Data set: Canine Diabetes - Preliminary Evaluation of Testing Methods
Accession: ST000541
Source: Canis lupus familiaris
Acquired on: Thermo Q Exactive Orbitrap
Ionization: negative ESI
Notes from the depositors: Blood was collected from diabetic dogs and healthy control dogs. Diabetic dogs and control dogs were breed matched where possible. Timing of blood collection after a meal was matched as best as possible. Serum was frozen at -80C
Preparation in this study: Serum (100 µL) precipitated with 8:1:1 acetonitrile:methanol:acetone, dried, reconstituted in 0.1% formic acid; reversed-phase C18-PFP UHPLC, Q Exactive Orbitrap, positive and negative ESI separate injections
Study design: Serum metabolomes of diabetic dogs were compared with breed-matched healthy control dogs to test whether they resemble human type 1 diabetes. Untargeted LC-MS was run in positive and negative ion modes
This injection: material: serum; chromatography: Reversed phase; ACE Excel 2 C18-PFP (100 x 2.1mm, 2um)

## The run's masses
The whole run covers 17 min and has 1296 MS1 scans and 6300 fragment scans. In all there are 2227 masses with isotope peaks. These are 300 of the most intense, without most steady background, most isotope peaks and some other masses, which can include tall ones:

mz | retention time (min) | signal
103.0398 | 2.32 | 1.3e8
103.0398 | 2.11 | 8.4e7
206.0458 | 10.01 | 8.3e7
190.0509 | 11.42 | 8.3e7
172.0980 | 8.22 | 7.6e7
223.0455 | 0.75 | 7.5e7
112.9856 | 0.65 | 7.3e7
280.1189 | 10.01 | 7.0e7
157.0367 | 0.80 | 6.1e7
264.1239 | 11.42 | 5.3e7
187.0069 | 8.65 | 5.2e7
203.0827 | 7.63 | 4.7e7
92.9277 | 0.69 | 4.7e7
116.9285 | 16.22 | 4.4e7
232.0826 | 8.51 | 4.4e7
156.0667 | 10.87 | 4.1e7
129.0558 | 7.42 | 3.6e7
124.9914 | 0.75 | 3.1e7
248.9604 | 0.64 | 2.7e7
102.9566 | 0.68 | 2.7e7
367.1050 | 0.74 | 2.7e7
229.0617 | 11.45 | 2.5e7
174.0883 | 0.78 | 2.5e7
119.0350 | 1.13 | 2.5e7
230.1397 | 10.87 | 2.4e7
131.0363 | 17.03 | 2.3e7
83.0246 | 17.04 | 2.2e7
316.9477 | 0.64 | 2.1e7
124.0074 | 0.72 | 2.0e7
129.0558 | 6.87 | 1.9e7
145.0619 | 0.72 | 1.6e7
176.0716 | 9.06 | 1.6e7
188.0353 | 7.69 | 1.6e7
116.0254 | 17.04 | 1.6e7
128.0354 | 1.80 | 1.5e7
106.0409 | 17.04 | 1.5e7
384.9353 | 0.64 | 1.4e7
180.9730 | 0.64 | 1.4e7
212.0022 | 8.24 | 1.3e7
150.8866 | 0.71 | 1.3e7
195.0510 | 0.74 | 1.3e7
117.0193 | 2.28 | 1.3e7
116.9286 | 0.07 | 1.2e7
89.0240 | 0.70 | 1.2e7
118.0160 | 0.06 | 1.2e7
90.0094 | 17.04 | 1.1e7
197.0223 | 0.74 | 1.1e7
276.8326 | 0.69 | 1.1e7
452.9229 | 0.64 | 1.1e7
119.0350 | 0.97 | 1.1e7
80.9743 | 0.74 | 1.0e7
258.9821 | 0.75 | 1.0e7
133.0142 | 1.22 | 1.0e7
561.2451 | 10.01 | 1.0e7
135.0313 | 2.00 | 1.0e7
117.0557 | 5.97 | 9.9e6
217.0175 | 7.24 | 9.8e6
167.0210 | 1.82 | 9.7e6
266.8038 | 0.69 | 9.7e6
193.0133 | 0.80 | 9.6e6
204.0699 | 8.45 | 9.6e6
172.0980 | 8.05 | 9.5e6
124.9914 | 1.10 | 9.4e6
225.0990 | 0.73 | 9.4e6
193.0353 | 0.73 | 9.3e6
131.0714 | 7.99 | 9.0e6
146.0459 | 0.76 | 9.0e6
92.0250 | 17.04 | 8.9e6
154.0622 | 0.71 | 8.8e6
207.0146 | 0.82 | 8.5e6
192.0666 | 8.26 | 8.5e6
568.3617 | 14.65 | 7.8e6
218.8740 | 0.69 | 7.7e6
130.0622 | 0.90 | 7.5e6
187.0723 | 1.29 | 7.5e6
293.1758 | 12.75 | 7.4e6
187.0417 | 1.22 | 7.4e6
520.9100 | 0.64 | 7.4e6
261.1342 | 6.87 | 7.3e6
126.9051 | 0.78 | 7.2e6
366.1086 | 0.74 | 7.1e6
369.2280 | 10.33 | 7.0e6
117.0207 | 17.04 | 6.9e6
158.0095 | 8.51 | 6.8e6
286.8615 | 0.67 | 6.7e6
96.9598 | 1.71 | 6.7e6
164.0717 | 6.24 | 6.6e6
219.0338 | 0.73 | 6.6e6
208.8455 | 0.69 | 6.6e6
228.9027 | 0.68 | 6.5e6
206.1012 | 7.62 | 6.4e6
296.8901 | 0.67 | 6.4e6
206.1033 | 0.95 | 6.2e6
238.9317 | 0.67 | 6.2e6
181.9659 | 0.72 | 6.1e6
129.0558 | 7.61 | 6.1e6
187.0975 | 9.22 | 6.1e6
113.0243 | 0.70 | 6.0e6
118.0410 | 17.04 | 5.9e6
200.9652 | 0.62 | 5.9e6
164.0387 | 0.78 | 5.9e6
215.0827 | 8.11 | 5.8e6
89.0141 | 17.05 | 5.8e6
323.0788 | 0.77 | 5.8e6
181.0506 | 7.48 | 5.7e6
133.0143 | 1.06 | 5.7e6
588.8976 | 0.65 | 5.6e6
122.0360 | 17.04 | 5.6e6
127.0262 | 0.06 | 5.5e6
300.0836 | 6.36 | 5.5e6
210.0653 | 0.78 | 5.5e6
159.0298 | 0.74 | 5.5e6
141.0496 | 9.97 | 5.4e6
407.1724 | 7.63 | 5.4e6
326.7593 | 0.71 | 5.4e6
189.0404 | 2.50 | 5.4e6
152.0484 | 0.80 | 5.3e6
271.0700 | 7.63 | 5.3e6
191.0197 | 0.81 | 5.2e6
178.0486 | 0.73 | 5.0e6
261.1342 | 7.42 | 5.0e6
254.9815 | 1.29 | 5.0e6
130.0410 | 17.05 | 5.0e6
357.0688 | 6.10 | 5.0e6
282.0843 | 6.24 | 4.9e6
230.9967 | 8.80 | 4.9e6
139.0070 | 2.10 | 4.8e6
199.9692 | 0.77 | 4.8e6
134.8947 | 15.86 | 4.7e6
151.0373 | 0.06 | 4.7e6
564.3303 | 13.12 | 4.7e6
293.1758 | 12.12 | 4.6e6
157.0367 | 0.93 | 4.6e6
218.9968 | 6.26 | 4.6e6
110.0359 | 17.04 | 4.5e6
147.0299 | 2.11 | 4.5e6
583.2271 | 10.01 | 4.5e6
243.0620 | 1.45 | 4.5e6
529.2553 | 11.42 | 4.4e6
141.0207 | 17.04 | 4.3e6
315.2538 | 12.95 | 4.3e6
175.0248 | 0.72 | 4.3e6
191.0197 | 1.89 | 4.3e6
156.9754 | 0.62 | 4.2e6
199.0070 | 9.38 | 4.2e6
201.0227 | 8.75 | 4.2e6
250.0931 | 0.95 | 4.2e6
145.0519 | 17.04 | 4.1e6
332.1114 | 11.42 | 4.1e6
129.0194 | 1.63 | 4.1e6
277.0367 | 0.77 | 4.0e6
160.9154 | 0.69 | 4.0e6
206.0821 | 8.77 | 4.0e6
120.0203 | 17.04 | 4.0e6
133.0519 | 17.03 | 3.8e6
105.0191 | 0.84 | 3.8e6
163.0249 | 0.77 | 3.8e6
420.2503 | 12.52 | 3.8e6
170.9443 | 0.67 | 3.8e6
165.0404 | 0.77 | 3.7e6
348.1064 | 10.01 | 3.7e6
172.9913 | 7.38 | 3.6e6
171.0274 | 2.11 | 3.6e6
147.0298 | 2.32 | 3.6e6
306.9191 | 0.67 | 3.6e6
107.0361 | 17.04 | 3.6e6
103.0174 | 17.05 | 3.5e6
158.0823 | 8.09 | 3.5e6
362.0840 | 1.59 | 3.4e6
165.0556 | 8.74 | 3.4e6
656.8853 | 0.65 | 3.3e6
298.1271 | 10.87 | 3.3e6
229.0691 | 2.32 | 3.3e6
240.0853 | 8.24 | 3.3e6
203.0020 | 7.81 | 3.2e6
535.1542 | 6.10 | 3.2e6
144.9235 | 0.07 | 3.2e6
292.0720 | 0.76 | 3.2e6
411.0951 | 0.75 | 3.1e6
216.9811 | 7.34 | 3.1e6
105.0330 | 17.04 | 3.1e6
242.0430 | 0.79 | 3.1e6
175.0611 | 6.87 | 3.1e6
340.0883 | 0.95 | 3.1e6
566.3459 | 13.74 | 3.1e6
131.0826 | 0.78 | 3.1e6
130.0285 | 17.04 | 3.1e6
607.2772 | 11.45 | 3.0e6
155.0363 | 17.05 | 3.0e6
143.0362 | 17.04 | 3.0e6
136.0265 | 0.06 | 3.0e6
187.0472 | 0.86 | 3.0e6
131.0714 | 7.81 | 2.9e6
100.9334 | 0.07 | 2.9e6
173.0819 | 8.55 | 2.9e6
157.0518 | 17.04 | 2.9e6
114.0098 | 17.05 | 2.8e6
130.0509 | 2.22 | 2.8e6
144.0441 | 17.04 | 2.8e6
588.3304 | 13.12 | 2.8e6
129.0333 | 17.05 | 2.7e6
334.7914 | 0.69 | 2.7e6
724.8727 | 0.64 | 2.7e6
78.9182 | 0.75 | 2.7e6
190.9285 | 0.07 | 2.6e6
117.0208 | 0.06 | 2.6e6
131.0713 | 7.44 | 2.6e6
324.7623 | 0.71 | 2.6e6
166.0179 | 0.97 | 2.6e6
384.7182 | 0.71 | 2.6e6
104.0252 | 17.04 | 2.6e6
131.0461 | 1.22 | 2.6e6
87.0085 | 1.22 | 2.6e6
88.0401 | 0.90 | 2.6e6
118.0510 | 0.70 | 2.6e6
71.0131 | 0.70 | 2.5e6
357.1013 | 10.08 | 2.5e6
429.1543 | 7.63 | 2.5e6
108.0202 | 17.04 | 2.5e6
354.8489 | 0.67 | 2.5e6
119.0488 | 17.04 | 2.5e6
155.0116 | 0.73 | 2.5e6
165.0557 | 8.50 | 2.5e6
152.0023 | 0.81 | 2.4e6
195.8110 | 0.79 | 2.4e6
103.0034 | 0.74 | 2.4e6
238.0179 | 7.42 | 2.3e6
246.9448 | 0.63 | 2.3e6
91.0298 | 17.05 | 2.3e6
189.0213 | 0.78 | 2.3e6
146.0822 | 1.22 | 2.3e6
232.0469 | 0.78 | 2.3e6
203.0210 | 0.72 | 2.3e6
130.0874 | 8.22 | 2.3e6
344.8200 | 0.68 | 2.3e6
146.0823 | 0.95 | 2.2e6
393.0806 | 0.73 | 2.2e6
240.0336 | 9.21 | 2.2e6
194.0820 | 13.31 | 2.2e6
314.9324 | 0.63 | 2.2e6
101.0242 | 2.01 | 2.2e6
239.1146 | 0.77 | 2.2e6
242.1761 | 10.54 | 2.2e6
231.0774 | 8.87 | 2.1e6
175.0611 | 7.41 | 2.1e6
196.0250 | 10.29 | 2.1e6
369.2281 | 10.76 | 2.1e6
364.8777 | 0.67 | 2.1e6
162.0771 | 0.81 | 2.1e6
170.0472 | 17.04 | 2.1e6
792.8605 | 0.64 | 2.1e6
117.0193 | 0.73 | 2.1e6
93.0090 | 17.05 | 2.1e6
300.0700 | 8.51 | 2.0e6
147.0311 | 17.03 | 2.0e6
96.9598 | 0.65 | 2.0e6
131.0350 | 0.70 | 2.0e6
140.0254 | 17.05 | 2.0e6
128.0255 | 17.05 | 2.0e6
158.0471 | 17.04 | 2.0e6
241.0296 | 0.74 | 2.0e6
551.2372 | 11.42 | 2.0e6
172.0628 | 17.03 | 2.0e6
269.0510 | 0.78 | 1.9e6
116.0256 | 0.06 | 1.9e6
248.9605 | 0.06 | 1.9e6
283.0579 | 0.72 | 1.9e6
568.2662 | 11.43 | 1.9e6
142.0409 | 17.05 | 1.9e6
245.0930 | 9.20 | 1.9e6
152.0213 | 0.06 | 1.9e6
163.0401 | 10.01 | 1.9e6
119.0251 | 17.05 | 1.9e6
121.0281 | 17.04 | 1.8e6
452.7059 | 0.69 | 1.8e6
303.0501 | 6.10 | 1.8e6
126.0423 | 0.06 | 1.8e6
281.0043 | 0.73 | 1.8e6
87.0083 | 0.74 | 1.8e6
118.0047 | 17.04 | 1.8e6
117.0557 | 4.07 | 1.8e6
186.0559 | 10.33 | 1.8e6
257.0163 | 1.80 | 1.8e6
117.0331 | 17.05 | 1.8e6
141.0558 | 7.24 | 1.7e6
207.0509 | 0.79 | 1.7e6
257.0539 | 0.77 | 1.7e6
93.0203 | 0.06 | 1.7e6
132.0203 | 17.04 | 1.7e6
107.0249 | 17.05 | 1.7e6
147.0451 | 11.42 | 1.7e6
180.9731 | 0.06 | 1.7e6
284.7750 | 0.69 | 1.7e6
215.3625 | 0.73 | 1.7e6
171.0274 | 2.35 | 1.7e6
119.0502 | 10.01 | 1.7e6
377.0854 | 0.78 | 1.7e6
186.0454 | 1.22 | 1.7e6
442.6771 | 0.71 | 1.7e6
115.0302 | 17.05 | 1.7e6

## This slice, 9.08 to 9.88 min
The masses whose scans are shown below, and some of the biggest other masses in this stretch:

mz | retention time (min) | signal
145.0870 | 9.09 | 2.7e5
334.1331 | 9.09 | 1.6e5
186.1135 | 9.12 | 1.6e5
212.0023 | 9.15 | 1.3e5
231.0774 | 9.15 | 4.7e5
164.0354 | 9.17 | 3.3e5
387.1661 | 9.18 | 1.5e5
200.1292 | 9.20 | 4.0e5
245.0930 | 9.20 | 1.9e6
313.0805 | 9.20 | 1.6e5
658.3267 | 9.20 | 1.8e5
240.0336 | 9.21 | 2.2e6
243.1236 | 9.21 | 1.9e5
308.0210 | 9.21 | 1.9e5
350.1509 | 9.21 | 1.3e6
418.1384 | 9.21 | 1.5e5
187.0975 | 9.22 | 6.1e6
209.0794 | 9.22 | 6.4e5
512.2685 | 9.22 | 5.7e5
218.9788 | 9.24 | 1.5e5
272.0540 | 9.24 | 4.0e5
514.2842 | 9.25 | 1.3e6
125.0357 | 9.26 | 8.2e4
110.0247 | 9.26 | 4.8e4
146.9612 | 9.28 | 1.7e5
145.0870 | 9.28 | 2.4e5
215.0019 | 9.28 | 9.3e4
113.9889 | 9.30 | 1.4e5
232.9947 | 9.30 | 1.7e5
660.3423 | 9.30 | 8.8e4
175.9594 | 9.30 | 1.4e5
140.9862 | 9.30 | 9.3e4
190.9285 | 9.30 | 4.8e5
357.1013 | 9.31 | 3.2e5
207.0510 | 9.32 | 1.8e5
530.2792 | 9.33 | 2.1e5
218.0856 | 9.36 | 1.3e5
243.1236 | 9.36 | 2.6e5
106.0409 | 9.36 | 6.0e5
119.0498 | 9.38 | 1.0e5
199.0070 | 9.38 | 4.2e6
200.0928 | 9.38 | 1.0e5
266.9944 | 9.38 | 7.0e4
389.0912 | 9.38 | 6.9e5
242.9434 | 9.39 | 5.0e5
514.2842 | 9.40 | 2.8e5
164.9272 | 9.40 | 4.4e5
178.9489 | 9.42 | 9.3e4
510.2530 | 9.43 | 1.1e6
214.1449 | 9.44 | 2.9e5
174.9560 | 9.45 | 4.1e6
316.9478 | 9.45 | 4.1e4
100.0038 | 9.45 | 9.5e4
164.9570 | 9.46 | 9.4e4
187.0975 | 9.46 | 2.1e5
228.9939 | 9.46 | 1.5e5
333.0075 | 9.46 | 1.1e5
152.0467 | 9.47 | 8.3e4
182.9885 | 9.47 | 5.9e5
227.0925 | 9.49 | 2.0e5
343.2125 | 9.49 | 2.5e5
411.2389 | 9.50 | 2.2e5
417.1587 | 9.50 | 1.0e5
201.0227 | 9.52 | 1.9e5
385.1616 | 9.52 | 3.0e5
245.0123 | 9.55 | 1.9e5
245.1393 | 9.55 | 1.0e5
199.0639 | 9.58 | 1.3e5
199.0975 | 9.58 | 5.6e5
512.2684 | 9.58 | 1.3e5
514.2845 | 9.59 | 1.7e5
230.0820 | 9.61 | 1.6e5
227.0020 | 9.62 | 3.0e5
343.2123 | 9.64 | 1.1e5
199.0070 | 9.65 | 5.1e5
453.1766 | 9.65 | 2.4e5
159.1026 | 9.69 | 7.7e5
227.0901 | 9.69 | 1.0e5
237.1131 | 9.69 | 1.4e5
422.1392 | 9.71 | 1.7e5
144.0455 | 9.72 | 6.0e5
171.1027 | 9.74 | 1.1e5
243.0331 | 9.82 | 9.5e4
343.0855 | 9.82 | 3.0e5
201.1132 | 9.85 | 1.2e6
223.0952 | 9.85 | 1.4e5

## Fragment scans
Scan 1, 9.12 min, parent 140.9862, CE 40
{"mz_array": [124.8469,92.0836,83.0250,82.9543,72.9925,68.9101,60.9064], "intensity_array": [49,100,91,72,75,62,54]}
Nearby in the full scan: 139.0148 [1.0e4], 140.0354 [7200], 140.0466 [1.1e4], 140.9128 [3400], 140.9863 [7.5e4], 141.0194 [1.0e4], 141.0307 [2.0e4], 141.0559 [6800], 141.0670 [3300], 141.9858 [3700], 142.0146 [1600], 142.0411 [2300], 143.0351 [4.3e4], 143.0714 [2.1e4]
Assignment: Ion formula probably C2H5O5S-. This scan alone may not settle the call. Much of the strong signal is not assigned to this ion.

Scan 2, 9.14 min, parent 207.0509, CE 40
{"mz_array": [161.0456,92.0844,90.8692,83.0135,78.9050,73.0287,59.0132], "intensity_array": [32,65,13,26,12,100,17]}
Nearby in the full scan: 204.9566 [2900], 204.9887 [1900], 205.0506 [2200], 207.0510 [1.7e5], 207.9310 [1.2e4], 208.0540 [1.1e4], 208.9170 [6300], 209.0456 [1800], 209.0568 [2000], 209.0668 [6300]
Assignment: Precursor loses CH2O2 to 161.0456. Composition C7H11O7-; not identified further. This scan alone may not settle the call. Confidence 0.98.

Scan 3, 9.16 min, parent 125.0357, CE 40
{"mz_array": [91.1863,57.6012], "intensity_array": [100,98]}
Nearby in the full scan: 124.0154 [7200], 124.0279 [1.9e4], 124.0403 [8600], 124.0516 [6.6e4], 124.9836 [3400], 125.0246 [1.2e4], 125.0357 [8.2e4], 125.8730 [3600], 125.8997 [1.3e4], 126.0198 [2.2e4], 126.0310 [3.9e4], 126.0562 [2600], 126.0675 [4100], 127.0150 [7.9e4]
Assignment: Ion formula probably C5H5N2O2-. This scan alone may not settle the call. Much of the strong signal is not assigned to this ion.

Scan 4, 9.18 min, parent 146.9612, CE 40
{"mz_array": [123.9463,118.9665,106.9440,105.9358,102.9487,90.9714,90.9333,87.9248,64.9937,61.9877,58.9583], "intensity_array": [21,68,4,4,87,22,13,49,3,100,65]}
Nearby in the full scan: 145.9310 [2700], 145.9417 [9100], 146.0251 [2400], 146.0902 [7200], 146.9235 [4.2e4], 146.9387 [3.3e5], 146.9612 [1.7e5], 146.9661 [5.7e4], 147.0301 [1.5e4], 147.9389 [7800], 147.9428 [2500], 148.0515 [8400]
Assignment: Reads as inorganic or metal-containing ion. Confidence 0.80. The spectrum may be mixed.

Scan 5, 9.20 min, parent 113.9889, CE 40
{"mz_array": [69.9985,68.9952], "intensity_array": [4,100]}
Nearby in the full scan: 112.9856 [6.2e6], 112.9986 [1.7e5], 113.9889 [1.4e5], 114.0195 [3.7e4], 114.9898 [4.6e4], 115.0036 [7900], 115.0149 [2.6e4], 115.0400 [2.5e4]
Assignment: [M-H]- of C2HF3O2, probably Trifluoroacetic acid, O=C(O)C(F)(F)F. Confidence 0.77. Likely class: Carboxylic acids and derivatives. What was isolated is the M+1 isotope of that ion.

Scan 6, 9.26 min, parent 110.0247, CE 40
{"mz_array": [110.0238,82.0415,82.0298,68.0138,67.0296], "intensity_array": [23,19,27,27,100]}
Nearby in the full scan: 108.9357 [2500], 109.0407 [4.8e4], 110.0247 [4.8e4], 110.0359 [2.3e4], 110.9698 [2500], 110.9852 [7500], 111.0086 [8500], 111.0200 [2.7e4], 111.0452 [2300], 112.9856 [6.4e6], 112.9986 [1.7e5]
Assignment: Precursor loses CO to 82.0298, C2H2O to 68.0138. Peaks explained: 82.0298 C4H4NO-, 68.0138 C3H2NO-. C5H4NO2-; most likely C5H5NO2 as [M-H]-. No structure assigned. Much of the strong signal is not assigned to this ion.

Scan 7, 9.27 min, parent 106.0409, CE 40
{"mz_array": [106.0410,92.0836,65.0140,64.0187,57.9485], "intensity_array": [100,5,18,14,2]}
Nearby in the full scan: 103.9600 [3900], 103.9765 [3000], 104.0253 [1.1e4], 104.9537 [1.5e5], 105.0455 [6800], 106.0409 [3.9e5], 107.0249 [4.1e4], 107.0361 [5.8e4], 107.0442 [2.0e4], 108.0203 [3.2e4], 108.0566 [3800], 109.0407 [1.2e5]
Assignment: Fragment formulas: 65.0140 C3HN2-, 64.0187 C4H2N-. C5H4N3-; most likely C5H5N3 as [M-H]-. No structure assigned. Confidence 0.98.
Candidates for C5H5N3 [M-H]-, with the chance of each: 2-(1-aminoethylidene)propanedinitrile, CC(N)=C(C#N)C#N (0.06) | CC(CC#N)=NC#N (in silico) (0.05) | none of these (0.89)

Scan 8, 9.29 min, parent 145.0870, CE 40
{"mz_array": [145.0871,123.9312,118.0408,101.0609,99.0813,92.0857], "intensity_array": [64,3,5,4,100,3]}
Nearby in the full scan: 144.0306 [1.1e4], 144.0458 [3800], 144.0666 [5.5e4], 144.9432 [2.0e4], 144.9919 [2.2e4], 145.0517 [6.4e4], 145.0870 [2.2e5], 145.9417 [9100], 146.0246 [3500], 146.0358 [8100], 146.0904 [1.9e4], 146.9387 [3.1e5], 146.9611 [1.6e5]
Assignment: Composition C7H13O3-; not identified further. Confidence 0.99.

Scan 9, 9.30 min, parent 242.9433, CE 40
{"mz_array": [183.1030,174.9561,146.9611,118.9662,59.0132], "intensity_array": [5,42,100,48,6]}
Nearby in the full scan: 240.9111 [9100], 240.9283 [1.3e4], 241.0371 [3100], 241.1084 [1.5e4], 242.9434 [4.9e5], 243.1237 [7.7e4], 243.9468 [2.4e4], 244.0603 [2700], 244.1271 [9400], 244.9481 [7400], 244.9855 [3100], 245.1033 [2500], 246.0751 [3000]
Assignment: Reads as inorganic or metal-containing ion. Confidence 0.80.

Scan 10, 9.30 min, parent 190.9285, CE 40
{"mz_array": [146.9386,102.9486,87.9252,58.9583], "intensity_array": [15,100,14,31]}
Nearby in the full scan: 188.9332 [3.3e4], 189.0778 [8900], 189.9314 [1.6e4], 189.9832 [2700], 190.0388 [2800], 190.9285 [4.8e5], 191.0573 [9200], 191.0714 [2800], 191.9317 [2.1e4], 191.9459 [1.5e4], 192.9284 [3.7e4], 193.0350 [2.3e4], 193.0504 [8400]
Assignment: Reads as inorganic or metal-containing ion. Confidence 0.80.

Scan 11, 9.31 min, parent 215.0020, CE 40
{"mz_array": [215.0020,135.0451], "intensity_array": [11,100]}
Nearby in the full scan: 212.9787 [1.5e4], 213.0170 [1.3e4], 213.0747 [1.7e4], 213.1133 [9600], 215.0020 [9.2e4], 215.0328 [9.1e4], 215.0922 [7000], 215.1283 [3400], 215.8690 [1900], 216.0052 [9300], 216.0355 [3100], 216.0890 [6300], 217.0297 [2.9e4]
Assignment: Precursor loses SO3 to 135.0451. C8H7O5S-; most likely C8H8O5S as [M-H]-. No structure assigned. Confidence 0.89. The spectrum may be mixed.
Candidates for C8H8O5S [M-H]-, with the chance of each: 4-acetylphenyl hydrogen sulfate, CC(=O)c1ccc(OS(=O)(=O)O)cc1 (0.16) | 3-acetylphenol sulfate, CC(=O)c1cccc(OS(=O)(=O)O)c1 (0.06) | none of these (0.78)

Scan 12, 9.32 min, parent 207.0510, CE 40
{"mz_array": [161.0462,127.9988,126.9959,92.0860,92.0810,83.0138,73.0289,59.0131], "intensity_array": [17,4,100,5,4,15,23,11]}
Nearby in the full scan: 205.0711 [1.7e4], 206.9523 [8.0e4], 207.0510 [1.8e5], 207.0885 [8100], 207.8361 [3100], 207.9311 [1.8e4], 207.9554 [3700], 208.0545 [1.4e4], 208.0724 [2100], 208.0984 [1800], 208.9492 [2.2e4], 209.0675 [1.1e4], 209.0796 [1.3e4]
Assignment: Precursor loses CH2O2 to 161.0462. Fragment formulas: 161.0462 C6H9O5-, 73.0289 C3H5O2-. Composition C7H11O7-; not identified further. Much of the strong signal is not assigned to this ion.

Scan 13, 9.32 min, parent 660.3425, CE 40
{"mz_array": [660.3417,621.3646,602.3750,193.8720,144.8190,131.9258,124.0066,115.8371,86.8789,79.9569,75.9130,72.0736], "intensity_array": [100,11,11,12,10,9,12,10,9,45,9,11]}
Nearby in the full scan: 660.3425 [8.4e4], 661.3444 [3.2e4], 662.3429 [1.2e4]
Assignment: Ion formula probably C32H54NO11S-. This scan alone may not settle the call.

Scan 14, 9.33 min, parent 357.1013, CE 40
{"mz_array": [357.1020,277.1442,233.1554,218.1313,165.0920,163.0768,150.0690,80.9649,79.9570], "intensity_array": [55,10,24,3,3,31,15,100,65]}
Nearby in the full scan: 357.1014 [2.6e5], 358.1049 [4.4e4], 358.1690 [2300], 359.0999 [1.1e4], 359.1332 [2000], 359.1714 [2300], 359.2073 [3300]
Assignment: Precursor loses SO3 to 277.1442. Peaks explained: 277.1442 C16H21O4-, 233.1554 C15H21O2-, 163.0768 C10H11O2-, 80.9649 HO3S-. Tentatively Cc1c(C)c2c(c(C)c1OS(=O)(=O)O)CCC(C)(CCC(=O)O)O2 (C16H22O7S, [M-H]-). Confidence 0.63.
Candidates for C16H22O7S [M-H]-, with the chance of each: Cc1c(C)c2c(c(C)c1OS(=O)(=O)O)CCC(C)(CCC(=O)O)O2 (0.63) | Cc1c(C)c(OS(=O)(=O)O)c(C)c(CCC2(C)CCC(=O)O2)c1O (0.09) | none of these (0.28)

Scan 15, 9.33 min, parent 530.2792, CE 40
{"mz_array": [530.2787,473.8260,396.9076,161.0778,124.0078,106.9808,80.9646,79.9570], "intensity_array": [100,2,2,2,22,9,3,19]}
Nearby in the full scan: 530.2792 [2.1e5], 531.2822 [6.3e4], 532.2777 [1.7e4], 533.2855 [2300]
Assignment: Fragment formulas: 124.0078 C2H6NO3S-, 106.9808 C2H3O3S-. C26H44NO8S-; most likely C26H45NO8S as [M-H]-. No structure assigned. Confidence 0.98. Likely class: Steroids and steroid derivatives.
Candidates for C26H45NO8S [M-H]-, with the chance of each: CC(CCC(=O)NCCS(=O)(=O)O)C1CCC2C3C(O)CC4C(O)C(O)CCC4(C)C3CC(O)C12C (0.11) | CC(CC(O)C(=O)NCCS(=O)(=O)O)C1CC(O)C2C3C(O)CC4CC(O)CCC4(C)C3CCC12C (0.04) | CC(CCC(=O)NCCS(=O)(=O)O)C1CCC2(O)C3C(O)CC4CC(O)CC(O)C4(C)C3CCC12C (0.03) | CC(CCC(=O)NCCS(=O)(=O)O)C1CCC2C3C(O)C(O)C4CC(O)CCC4(C)C3CC(O)C12C (in silico) (0.03) | none of these (0.79)

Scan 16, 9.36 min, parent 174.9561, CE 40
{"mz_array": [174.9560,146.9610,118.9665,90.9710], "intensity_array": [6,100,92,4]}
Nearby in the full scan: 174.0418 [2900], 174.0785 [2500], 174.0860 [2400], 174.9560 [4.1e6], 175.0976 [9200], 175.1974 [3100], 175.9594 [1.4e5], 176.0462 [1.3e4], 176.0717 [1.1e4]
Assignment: Likely calcium adduct ion: CaC3H3O6-. Confidence 0.89.

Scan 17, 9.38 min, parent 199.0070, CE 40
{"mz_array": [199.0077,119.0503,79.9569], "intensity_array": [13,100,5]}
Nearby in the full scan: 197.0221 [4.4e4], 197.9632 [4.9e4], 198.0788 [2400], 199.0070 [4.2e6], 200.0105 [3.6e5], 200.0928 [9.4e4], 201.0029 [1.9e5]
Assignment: C8H7O4S-; most likely C8H8O4S as [M-H]-. No structure assigned. Confidence 1.00. Likely class: Organic sulfuric acids and derivatives.
Candidates for C8H8O4S [M-H]-, with the chance of each: (3-ethenylphenyl)oxidanesulfonic acid, C=Cc1cccc(OS(=O)(=O)O)c1 (0.19) | 4-vinylphenol sulfate, C=Cc1ccc(OS(=O)(=O)O)cc1 (0.09) | 2-phenylethenyl hydrogen sulfate, O=S(=O)(O)OC=Cc1ccccc1 (0.04) | none of these (0.68)

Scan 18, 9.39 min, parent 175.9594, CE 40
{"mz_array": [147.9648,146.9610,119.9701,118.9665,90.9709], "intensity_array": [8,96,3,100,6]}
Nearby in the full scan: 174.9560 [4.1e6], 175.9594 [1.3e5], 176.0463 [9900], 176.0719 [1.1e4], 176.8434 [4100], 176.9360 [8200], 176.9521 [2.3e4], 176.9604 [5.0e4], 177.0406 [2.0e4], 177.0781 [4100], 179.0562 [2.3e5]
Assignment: Reads as inorganic or metal-containing ion. Confidence 0.80.

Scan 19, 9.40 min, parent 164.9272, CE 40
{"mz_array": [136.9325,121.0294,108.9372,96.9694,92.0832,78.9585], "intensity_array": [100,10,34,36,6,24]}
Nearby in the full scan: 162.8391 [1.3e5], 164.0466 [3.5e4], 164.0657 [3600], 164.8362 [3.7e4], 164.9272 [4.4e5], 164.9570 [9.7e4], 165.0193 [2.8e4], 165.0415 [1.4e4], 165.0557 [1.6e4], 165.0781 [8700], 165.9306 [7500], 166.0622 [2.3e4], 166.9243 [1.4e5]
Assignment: Reads as inorganic or metal-containing ion. Confidence 0.80.

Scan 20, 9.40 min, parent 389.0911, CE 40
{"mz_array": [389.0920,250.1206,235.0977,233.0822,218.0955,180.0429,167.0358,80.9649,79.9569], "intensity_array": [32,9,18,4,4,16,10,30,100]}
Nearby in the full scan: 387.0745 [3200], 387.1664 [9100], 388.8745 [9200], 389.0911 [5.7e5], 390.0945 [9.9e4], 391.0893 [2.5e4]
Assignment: Assigned ions: 235.0977 C13H15O4-, 167.0358 C8H7O4-, 80.9649 HO3S-. Ion formula probably C16H21O9S-. Confidence 0.51.

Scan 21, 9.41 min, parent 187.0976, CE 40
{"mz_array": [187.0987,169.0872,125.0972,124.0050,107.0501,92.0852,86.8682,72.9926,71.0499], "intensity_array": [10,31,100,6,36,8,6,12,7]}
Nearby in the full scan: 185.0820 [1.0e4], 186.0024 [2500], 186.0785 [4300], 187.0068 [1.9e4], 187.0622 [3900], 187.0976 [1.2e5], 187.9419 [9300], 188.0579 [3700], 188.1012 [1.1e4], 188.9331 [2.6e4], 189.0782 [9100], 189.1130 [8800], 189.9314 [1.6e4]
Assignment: Assigned product ions: 169.0872 C9H13O3-, 125.0972 C8H13O-, 107.0501 C7H7O-, 72.9926 C2HO3-, 71.0499 C4H7O-. C9H15O4-; most likely C9H16O4 as [M-H]-. No structure assigned. Confidence 0.97.
Candidates for C9H16O4 [M-H]-, with the chance of each: CCCCCC(=O)CC(O)C(=O)O (in silico) (0.15) | Azelaic acid, O=C(O)CCCCCCCC(=O)O (0.12) | none of these (0.73)

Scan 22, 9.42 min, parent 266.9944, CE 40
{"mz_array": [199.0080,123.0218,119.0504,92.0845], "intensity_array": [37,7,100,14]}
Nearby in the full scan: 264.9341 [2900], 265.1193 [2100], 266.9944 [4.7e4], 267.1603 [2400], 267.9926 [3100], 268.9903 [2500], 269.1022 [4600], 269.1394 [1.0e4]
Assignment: Appears at about the same time as scan 17, and the two masses fit one molecule, C8H8O4S, as [M-H]- there and [M-H+HCOONa]- here. That would make the ion C9H8NaO6S-.

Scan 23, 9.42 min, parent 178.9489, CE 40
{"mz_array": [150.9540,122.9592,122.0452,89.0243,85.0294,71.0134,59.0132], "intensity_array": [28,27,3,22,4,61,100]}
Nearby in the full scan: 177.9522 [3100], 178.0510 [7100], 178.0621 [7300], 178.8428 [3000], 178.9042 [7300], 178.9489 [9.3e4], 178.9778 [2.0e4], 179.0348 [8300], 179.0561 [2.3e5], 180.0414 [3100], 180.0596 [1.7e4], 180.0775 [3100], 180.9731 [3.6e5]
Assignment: No formula scored well. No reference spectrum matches. The spectrum may be mixed.

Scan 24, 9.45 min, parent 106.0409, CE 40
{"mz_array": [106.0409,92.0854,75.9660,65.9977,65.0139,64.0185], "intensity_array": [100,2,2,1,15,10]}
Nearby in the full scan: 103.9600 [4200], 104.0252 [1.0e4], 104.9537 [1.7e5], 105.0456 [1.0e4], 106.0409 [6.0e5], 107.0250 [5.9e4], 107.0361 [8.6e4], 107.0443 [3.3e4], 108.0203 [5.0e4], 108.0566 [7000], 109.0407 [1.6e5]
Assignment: Peaks explained: 65.0139 C3HN2-, 64.0185 C4H2N-. C5H4N3-; most likely C5H5N3 as [M-H]-. No structure assigned. Confidence 0.98.
Candidates for C5H5N3 [M-H]-, with the chance of each: 2-(1-aminoethylidene)propanedinitrile, CC(N)=C(C#N)C#N (0.06) | CC(CC#N)=NC#N (in silico) (0.05) | none of these (0.89)

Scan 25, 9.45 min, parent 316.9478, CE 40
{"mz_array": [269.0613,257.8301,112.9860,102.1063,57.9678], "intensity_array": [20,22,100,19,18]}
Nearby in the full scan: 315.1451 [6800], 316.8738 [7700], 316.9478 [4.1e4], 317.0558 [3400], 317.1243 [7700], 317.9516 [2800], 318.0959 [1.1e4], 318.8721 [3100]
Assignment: Reads as inorganic or metal-containing ion. Confidence 0.65.

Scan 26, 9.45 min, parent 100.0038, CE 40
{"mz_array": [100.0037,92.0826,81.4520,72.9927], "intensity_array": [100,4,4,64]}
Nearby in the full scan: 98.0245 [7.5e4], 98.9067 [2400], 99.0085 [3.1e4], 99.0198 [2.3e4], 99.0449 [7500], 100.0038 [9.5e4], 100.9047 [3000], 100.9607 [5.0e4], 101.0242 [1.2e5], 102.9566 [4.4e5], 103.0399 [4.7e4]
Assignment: Precursor loses HCN to 72.9927. C3H2NO3-; most likely C3H3NO3 as [M-H]-. No structure assigned. Confidence 0.78.
Candidates for C3H3NO3 [M-H]-, with the chance of each: 4-hydroxy-2H-1,2-oxazol-5-one, O=c1o[nH]cc1O (0.11) | 2-cyano-2-hydroxyacetic acid, N#CC(O)C(=O)O (in silico) (0.07) | 1,3-oxazole-4,5-diol, Oc1ncoc1O (0.04) | none of these (0.78)

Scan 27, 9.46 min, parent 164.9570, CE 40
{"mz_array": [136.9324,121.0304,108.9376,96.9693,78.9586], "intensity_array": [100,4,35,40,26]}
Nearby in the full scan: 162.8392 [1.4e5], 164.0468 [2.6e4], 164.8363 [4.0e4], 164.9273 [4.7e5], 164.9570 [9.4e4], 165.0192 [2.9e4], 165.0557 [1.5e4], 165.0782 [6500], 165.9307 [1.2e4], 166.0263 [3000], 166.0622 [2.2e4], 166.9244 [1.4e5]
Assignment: Reads as inorganic or metal-containing ion. Confidence 0.80. The spectrum may be mixed.

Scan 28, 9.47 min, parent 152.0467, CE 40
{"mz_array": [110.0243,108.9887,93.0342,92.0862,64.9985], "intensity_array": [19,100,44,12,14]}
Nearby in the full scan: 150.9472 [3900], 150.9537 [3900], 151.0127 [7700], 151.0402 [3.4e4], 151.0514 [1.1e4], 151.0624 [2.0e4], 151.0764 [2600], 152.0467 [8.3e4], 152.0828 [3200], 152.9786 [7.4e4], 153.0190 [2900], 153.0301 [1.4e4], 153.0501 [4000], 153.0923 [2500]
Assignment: Composition C6H6N3O2-; not identified further. This ion alone may not settle the call. Much of the strong signal is not assigned to this ion.

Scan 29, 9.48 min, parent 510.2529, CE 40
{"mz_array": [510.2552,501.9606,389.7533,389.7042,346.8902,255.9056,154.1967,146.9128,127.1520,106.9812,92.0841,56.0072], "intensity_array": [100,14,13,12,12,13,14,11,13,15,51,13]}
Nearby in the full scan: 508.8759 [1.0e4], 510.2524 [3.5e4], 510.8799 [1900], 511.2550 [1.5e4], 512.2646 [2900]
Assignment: Composition C26H40NO7S-; not identified further. This scan alone may not settle the call. Much of the strong signal is not assigned to this ion.

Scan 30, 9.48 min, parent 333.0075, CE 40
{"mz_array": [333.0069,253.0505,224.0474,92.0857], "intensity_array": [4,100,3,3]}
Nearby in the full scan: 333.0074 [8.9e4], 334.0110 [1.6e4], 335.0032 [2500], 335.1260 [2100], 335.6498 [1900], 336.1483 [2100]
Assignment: Precursor loses SO3 to 253.0505. C15H9O7S-; most likely C15H10O7S as [M-H]-. No structure assigned. Confidence 0.87.
Candidates for C15H10O7S [M-H]-, with the chance of each: (5-hydroxy-4-oxo-2-phenylchromen-7-yl) hydrogen sulfate, O=c1cc(-c2ccccc2)oc2cc(OS(=O)(=O)O)cc(O)c12 (0.28) | O=c1c(O)c(-c2cccc(OS(=O)(=O)O)c2)oc2ccccc12 (0.06) | (8-hydroxy-4-oxo-2-phenylchromen-7-yl) hydrogen sulfate, O=c1cc(-c2ccccc2)oc2c(O)c(OS(=O)(=O)O)ccc12 (0.06) | Daidzein 4'-sulfate, O=c1c(-c2ccc(OS(=O)(=O)O)cc2)coc2cc(O)ccc12 (0.05) | none of these (0.55)

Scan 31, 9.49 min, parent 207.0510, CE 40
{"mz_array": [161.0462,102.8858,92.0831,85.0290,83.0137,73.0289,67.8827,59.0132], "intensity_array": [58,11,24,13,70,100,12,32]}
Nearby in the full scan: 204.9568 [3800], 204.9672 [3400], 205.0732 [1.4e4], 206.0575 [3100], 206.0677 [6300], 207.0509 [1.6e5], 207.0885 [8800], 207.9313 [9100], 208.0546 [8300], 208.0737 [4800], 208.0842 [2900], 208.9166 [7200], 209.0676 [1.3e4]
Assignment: Assigned ions: 161.0462 C6H9O5-, 83.0137 C4H3O2-, 73.0289 C3H5O2-. Composition C7H11O7-; not identified further. Confidence 1.00.

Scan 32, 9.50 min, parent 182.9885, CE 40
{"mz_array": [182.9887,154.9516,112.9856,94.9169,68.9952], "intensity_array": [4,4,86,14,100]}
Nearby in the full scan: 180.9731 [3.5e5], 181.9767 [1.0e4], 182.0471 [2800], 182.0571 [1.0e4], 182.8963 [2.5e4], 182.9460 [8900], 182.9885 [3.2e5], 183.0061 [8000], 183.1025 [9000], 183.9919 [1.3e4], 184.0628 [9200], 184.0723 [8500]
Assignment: Composition C3HF6O2-; not identified further. Confidence 0.99. Likely class: Organooxygen compounds.

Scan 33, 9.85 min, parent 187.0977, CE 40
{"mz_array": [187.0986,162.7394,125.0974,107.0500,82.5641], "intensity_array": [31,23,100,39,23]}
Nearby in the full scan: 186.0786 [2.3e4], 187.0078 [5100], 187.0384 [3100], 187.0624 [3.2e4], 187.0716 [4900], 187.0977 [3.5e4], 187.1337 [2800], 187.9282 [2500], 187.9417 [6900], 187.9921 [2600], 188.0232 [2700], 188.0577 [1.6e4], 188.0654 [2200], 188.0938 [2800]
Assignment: C9H15O4-; most likely C9H16O4 as [M-H]-. No structure assigned. This scan alone may not settle the call. Confidence 0.79. The spectrum may be mixed.
Candidates for C9H16O4 [M-H]-, with the chance of each: Azelaic acid, O=C(O)CCCCCCCC(=O)O (0.29) | none of these (0.71)

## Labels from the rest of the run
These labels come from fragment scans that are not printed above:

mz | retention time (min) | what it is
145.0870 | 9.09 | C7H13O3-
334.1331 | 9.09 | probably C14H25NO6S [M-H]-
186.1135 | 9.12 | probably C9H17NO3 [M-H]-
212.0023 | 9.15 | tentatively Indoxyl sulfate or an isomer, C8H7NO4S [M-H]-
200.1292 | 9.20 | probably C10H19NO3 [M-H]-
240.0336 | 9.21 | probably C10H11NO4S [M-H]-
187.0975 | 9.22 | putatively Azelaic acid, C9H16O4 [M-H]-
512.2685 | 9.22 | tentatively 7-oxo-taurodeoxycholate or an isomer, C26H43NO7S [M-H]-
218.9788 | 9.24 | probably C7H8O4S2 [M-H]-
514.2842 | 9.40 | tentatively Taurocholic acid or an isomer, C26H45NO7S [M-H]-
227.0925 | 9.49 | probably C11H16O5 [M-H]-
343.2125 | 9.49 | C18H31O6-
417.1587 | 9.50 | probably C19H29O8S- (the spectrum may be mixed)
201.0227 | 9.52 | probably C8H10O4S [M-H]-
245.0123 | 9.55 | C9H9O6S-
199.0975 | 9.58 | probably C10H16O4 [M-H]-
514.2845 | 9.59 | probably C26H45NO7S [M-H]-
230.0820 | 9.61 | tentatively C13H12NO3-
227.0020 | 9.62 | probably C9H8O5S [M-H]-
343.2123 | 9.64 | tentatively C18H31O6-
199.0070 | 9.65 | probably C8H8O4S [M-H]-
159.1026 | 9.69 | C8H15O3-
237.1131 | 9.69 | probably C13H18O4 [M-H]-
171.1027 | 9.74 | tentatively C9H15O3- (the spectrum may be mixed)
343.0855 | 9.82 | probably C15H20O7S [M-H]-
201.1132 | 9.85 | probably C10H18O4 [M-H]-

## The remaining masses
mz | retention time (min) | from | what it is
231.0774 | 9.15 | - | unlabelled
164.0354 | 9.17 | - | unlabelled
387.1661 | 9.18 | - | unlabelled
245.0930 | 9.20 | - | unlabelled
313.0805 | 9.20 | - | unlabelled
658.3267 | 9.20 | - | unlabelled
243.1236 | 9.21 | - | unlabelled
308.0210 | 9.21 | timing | probably [M-H+HCOONa]- of the molecule that gives 240.0336 (C10H11NO4S)
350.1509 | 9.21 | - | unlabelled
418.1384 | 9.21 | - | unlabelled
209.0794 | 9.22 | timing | probably [M+Na-2H]- of the molecule that gives 187.0975 (putatively Azelaic acid)
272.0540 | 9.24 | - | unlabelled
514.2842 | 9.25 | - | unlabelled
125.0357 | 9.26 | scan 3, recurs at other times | tentatively C5H5N2O2- (the spectrum may be mixed) (perhaps background, or a peak's tail)
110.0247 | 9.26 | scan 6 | probably C5H5NO2 [M-H]- (the spectrum may be mixed)
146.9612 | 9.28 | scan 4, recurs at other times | probably an inorganic or metal-containing ion (perhaps background, or a peak's tail)
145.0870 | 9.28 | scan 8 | C7H13O3-
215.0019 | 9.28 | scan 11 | probably C8H8O5S [M-H]- (the spectrum may be mixed)
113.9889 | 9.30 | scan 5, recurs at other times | perhaps an isotope peak of C2F3O2- (perhaps background, or a peak's tail)
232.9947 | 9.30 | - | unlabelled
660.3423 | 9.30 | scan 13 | tentatively C32H54NO11S-
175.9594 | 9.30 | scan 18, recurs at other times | probably an inorganic or metal-containing ion (perhaps background, or a peak's tail)
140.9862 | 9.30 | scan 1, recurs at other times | tentatively C2H5O5S- (the spectrum may be mixed) (perhaps background, or a peak's tail)
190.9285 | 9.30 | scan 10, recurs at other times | probably an inorganic or metal-containing ion (perhaps background, or a peak's tail)
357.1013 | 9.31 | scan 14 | tentatively Cc1c(C)c2c(c(C)c1OS(=O)(=O)O)CCC(C)(CCC(=O)O)O2, C16H22O7S [M-H]-
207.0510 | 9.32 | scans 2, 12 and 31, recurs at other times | probably C7H11O7- (perhaps background, or a peak's tail)
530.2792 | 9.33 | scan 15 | probably C26H45NO8S [M-H]-
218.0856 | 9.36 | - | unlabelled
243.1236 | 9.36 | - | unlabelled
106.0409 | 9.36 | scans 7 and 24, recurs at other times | probably C5H5N3 [M-H]- (perhaps background, or a peak's tail)
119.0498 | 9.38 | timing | probably an in-source fragment of the molecule that gives 266.9944 (C8H8O4S)
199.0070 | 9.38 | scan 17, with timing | probably [M-H]- of the molecule that gives 266.9944 (C8H8O4S)
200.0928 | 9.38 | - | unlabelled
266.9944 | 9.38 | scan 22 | probably C8H8O4S [M-H+HCOONa]-
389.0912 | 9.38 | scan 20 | tentatively C16H21O9S-
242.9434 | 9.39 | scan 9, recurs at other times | probably an inorganic or metal-containing ion (perhaps background, or a peak's tail)
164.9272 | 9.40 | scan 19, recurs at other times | probably an inorganic or metal-containing ion (perhaps background, or a peak's tail)
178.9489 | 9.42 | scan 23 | unlabelled
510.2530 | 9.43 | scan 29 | probably C26H40NO7S- (the spectrum may be mixed)
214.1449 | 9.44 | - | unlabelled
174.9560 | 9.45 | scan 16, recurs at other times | probably a calcium adduct ion (perhaps background, or a peak's tail)
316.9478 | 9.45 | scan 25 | probably an inorganic or metal-containing ion
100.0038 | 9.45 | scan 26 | probably C3H3NO3 [M-H]-
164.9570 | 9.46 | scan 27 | probably an inorganic or metal-containing ion
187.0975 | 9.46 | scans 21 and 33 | probably C9H16O4 [M-H]-
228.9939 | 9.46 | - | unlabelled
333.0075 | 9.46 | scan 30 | probably C15H10O7S [M-H]-
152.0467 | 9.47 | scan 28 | probably C6H6N3O2- (the spectrum may be mixed)
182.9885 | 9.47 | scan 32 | C3HF6O2-
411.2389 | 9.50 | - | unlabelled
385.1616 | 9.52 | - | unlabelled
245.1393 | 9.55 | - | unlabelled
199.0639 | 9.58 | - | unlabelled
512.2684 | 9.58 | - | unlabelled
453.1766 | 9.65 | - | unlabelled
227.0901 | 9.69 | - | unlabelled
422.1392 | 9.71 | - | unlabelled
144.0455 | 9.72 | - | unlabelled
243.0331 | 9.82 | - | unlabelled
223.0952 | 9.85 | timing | probably [M+Na-2H]- of the molecule that gives 201.1132 (C10H18O4)

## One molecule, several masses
- At 9.21 min, 2 masses probably come from one molecule, C10H11NO4S: 240.0336 [M-H]- and 308.0210 [M-H+HCOONa]-.
- At 9.22 min, 2 masses probably come from one molecule, putatively Azelaic acid (C9H16O4): 187.0975 [M-H]- and 209.0794 [M+Na-2H]-.
- At 9.38 min, 3 masses probably come from one molecule, C8H8O4S: 266.9944 [M-H+HCOONa]-, 199.0070 [M-H]- and 119.0498 fragment.
- At 9.85 min, 2 masses probably come from one molecule, C10H18O4: 201.1132 [M-H]- and 223.0952 [M+Na-2H]-.